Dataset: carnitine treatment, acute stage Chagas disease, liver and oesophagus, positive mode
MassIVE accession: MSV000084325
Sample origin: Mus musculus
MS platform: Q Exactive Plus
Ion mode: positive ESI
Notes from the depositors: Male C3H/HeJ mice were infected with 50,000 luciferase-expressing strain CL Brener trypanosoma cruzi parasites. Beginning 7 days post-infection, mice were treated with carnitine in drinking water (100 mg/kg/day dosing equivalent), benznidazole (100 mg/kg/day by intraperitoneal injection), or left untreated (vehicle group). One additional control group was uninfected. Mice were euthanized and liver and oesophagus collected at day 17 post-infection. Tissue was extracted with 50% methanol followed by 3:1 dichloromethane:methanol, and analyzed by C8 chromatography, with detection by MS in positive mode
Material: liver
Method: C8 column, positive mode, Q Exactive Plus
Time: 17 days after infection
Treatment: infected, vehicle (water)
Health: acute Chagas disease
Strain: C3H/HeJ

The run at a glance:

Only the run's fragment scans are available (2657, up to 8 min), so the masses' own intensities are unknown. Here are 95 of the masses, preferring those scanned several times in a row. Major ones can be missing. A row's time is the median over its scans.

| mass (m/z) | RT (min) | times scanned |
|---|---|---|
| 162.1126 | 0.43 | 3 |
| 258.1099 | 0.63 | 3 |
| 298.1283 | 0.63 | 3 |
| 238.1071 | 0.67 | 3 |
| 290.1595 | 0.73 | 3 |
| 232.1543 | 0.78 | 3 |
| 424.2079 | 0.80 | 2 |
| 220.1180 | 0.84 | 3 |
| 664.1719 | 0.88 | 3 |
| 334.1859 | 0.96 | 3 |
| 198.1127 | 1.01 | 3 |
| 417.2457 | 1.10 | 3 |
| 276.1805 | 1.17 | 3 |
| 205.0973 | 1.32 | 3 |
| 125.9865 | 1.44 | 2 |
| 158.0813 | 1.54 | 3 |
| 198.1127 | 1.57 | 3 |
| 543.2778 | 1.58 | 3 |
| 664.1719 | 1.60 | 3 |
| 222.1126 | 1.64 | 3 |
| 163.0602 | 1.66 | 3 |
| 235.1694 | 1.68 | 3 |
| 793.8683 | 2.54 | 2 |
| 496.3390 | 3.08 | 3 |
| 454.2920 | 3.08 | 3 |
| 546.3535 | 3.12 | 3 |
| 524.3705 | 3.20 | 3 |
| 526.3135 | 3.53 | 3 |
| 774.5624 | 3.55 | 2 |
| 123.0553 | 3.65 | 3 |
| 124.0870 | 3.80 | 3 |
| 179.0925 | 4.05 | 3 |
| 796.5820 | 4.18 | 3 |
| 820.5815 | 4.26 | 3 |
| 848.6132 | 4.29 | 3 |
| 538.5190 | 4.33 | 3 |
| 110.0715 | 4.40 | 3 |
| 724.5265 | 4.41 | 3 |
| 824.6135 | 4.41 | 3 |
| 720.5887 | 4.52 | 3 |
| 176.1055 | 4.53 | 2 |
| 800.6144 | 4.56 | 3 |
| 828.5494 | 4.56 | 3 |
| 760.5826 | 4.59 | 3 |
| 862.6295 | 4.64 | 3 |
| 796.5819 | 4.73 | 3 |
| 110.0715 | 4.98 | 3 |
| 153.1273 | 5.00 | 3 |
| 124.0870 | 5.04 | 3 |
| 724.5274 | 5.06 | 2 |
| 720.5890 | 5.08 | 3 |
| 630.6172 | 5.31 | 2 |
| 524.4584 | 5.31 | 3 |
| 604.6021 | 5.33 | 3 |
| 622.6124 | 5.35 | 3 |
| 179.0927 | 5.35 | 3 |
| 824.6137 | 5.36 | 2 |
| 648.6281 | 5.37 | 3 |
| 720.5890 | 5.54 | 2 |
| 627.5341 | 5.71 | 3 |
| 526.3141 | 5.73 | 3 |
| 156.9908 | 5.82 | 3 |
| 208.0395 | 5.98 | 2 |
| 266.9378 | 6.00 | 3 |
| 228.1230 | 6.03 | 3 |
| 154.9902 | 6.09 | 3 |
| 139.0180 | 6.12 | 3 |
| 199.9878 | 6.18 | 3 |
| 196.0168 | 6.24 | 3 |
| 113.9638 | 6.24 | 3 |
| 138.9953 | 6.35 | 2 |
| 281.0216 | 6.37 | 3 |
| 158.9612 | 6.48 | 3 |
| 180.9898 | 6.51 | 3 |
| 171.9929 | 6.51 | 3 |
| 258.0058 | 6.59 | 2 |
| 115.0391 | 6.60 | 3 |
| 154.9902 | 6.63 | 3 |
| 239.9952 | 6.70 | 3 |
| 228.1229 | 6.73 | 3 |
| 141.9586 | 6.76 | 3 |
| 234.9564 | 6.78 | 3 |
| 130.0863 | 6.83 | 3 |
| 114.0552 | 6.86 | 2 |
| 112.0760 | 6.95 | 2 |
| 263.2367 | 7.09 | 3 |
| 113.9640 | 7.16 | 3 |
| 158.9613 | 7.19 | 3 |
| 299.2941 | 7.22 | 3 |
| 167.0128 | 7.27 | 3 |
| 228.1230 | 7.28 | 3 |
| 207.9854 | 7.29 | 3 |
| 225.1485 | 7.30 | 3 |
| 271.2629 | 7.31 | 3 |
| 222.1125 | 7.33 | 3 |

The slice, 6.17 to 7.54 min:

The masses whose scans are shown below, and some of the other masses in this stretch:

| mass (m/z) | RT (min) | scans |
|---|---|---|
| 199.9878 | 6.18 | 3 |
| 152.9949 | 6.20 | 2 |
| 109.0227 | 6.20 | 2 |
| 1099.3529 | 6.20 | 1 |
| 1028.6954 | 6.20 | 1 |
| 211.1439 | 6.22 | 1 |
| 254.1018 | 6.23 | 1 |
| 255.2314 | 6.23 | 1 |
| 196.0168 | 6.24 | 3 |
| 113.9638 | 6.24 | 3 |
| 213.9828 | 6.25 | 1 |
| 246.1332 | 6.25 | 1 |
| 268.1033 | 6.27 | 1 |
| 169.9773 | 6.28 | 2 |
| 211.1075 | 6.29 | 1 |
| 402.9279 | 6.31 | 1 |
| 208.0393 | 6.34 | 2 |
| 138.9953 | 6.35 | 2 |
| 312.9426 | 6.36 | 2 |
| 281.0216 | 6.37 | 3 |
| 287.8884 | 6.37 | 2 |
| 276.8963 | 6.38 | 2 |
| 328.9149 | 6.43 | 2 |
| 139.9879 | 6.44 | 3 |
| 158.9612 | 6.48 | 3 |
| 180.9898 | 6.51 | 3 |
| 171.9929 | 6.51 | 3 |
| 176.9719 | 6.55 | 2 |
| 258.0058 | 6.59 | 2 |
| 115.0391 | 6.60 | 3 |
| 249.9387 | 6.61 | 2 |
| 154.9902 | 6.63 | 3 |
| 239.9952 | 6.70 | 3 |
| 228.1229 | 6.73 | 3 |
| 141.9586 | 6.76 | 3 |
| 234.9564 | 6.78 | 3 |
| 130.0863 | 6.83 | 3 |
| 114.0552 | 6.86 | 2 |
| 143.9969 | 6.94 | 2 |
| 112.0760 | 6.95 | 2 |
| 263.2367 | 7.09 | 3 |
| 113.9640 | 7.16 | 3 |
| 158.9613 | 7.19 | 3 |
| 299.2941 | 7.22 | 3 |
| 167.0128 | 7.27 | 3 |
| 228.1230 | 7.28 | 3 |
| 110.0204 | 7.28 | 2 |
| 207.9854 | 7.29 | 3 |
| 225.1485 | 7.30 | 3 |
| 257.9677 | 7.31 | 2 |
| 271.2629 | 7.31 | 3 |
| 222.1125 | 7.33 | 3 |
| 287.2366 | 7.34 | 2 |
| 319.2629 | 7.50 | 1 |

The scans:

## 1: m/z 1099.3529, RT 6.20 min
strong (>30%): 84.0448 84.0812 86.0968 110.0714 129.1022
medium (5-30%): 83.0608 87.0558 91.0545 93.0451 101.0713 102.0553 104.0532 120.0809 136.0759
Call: By mass alone: 136.0759 C8H10NO+, 120.0809 C8H10N+, 110.0714 C5H8N3+, 102.0553 C4H8NO2+, 101.0713 C4H9N2O+, 93.0451 C5H5N2+, 91.0545 C7H7+, 87.0558 C3H7N2O+, 86.0968 C5H12N+, 84.0812 C5H10N+, 84.0448 C4H6NO+, 83.0608 C4H7N2+. Possible markers: 120.0809 (phenylalanine immonium), 110.0714 (histidine immonium), 86.0968 (leucine or isoleucine immonium).

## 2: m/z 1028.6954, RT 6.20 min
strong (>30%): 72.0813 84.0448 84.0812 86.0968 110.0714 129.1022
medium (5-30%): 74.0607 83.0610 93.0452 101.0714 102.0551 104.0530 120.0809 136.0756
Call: By mass alone: 120.0809 C8H10N+, 110.0714 C5H8N3+, 102.0551 C4H8NO2+, 101.0714 C4H9N2O+, 93.0452 C5H5N2+, 86.0968 C5H12N+, 84.0812 C5H10N+, 84.0448 C4H6NO+, 83.0610 C4H7N2+, 74.0607 C3H8NO+, 72.0813 C4H10N+. Possible markers: 120.0809 (phenylalanine immonium), 110.0714 (histidine immonium), 86.0968 (leucine or isoleucine immonium).

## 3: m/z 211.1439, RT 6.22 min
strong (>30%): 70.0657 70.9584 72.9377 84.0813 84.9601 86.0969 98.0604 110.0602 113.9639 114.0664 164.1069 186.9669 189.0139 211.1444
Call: C11H19N2O2+; most likely C11H15NO2 as [M+NH4]+. No structure assigned. Estimated probability 0.78.
Annotated peaks: 70.0657 C4H8N+ loss of C7H11NO2; 84.0813 C5H10N+ loss of C6H9NO2; 86.0969 C5H12N+ loss of C6H7NO2; 98.0604 C5H8NO+ loss of C6H11NO; 110.0602 C6H8NO+ loss of C5H11NO; 164.1069 C10H14NO+ loss of CH5NO; 211.1444 C11H19N2O2+ (precursor)

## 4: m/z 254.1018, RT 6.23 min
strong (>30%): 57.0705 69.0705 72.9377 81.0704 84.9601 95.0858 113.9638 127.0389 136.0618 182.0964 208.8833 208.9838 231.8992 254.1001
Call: By mass alone: 95.0858 C7H11+, 81.0704 C6H9+, 69.0705 C5H9+, 57.0705 C4H9+.

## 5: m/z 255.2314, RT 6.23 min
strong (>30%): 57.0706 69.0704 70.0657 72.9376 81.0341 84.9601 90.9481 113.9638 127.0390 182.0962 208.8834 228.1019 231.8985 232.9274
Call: By mass alone: 69.0704 C5H9+, 57.0706 C4H9+.

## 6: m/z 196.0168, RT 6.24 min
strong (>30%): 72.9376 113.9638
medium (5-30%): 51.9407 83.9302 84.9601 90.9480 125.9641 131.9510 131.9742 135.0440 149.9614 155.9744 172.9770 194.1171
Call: Likely inorganic or metal-containing ion. Estimated probability 0.80.

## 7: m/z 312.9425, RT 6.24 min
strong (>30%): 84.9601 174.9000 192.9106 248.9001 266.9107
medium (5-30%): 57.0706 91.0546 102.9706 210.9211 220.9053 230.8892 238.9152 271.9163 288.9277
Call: Likely inorganic or metal-containing ion. Estimated probability 0.80.

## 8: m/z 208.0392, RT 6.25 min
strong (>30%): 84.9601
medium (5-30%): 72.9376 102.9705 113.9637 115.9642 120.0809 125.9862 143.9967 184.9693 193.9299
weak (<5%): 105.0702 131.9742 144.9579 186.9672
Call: Likely inorganic or metal-containing ion. Estimated probability 0.80.

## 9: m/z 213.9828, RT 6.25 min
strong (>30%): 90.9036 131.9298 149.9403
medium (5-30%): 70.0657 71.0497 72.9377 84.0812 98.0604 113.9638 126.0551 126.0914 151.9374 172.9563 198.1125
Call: Likely inorganic or metal-containing ion. A better scan would help confirm this. Estimated probability 0.78.

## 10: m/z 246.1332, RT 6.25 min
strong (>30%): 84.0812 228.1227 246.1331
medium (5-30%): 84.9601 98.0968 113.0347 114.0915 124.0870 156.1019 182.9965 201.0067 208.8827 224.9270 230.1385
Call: Tentative composition C11H20NO5+. This ion alone may not settle the call.

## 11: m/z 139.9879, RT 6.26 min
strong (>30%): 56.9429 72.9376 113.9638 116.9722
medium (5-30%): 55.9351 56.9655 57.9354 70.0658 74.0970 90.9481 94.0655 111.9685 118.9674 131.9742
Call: Likely inorganic or metal-containing ion. Estimated probability 0.80.

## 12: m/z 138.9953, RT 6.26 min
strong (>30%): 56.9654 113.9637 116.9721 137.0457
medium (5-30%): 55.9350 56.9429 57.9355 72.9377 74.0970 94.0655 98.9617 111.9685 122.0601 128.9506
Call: Likely inorganic or metal-containing ion. A better scan would help confirm this. Estimated probability 0.78.

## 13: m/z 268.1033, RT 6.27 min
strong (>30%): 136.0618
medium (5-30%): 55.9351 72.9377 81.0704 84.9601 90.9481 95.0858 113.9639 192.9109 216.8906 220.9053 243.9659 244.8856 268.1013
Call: Tentative composition C10H14N5O4+. A better scan would help confirm this. Some main peaks are unassigned, so the spectrum may be mixed.

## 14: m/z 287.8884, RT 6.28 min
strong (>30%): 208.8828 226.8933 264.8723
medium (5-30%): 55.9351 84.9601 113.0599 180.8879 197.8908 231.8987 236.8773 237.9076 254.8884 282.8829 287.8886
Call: Likely inorganic or metal-containing ion. Estimated probability 0.80.

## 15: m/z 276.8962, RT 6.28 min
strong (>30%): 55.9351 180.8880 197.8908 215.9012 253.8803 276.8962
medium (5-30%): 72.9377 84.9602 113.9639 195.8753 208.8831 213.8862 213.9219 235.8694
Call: Likely inorganic or metal-containing ion. Estimated probability 0.80.

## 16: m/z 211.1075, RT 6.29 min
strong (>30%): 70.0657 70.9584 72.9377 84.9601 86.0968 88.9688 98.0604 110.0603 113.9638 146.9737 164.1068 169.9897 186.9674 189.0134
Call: Tentative composition C10H15N2O3+.

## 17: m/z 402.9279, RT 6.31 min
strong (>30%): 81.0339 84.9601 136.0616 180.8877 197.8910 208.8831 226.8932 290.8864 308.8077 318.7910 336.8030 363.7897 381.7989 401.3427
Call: Likely inorganic or metal-containing ion. Estimated probability 0.80.

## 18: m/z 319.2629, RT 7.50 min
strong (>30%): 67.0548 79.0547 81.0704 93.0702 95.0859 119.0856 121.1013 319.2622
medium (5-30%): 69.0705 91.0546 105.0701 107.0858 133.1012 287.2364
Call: A weak lead: FA 20:3;O methyl ester, C21H36O3, [M+H-H2O]+. Estimated probability 0.74.
Annotated peaks: 67.0548 C5H7+; 69.0705 C5H9+; 79.0547 C6H7+; 81.0704 C6H9+; 91.0546 C7H7+; 93.0702 C7H9+; 95.0859 C7H11+; 105.0701 C8H9+; 107.0858 C8H11+; 119.0856 C9H11+; 121.1013 C9H13+ loss of C12H22O2; 133.1012 C10H13+ loss of C11H22O2; 287.2364 C20H31O+ loss of CH4O; 319.2622 C21H35O2+ (precursor)

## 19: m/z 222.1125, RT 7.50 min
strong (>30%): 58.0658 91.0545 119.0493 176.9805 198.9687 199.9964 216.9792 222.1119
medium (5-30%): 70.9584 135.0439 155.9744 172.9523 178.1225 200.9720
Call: Tentative composition C12H16NO3+. This spectrum alone may not be enough to confirm it.

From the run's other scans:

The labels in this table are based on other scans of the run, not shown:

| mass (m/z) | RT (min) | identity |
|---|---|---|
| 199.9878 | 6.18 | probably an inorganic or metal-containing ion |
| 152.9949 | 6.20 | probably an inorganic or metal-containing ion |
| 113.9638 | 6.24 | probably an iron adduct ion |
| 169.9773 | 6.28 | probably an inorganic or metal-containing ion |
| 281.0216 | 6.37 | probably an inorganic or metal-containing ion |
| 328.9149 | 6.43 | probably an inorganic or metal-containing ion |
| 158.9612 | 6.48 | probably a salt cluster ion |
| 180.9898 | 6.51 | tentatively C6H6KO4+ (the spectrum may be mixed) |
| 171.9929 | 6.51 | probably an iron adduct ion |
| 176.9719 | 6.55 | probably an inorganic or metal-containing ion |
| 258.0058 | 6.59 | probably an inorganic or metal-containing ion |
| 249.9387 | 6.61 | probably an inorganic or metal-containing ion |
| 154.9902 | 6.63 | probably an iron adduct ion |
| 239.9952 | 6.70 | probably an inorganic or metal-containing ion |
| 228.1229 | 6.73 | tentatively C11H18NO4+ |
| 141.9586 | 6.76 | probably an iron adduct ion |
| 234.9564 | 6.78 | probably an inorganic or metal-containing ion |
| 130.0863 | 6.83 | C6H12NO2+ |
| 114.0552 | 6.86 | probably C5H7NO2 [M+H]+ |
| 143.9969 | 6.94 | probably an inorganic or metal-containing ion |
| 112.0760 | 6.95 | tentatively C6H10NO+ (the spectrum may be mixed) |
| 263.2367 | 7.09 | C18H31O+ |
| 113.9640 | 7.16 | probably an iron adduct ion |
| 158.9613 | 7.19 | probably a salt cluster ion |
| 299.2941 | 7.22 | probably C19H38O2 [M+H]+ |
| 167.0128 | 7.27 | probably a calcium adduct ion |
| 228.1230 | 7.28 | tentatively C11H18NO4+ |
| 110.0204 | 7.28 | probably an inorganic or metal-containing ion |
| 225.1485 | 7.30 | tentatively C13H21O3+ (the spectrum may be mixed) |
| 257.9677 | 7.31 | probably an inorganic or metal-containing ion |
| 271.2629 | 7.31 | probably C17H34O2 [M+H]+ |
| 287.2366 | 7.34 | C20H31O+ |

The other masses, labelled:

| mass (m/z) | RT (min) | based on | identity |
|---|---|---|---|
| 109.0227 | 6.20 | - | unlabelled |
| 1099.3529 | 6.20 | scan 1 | unlabelled |
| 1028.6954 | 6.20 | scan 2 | unlabelled |
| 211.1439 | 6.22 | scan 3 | probably C11H15NO2 [M+NH4]+ |
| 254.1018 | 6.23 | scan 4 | unlabelled |
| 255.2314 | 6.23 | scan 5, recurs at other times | unlabelled (perhaps background, or a peak's tail) |
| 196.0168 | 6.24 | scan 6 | probably an inorganic or metal-containing ion |
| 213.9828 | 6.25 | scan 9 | probably an inorganic or metal-containing ion |
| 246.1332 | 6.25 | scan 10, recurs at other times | tentatively C11H20NO5+ (perhaps background, or a peak's tail) |
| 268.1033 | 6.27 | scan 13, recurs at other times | tentatively C10H14N5O4+ (the spectrum may be mixed) (perhaps background, or a peak's tail) |
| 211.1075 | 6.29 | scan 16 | tentatively C10H15N2O3+ |
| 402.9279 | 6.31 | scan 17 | probably an inorganic or metal-containing ion |
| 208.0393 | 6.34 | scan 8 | probably an inorganic or metal-containing ion |
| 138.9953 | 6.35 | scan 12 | probably an inorganic or metal-containing ion |
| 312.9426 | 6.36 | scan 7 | probably an inorganic or metal-containing ion |
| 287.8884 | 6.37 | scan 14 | probably an inorganic or metal-containing ion |
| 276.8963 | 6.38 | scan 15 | probably an inorganic or metal-containing ion |
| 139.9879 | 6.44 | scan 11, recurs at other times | probably an inorganic or metal-containing ion (perhaps background, or a peak's tail) |
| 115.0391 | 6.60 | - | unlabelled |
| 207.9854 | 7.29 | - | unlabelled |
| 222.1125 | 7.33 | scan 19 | tentatively C12H16NO3+ |
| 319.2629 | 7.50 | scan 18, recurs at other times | tentatively FA 20:3;O methyl ester, C21H36O3 [M+H-H2O]+ (perhaps background, or a peak's tail) |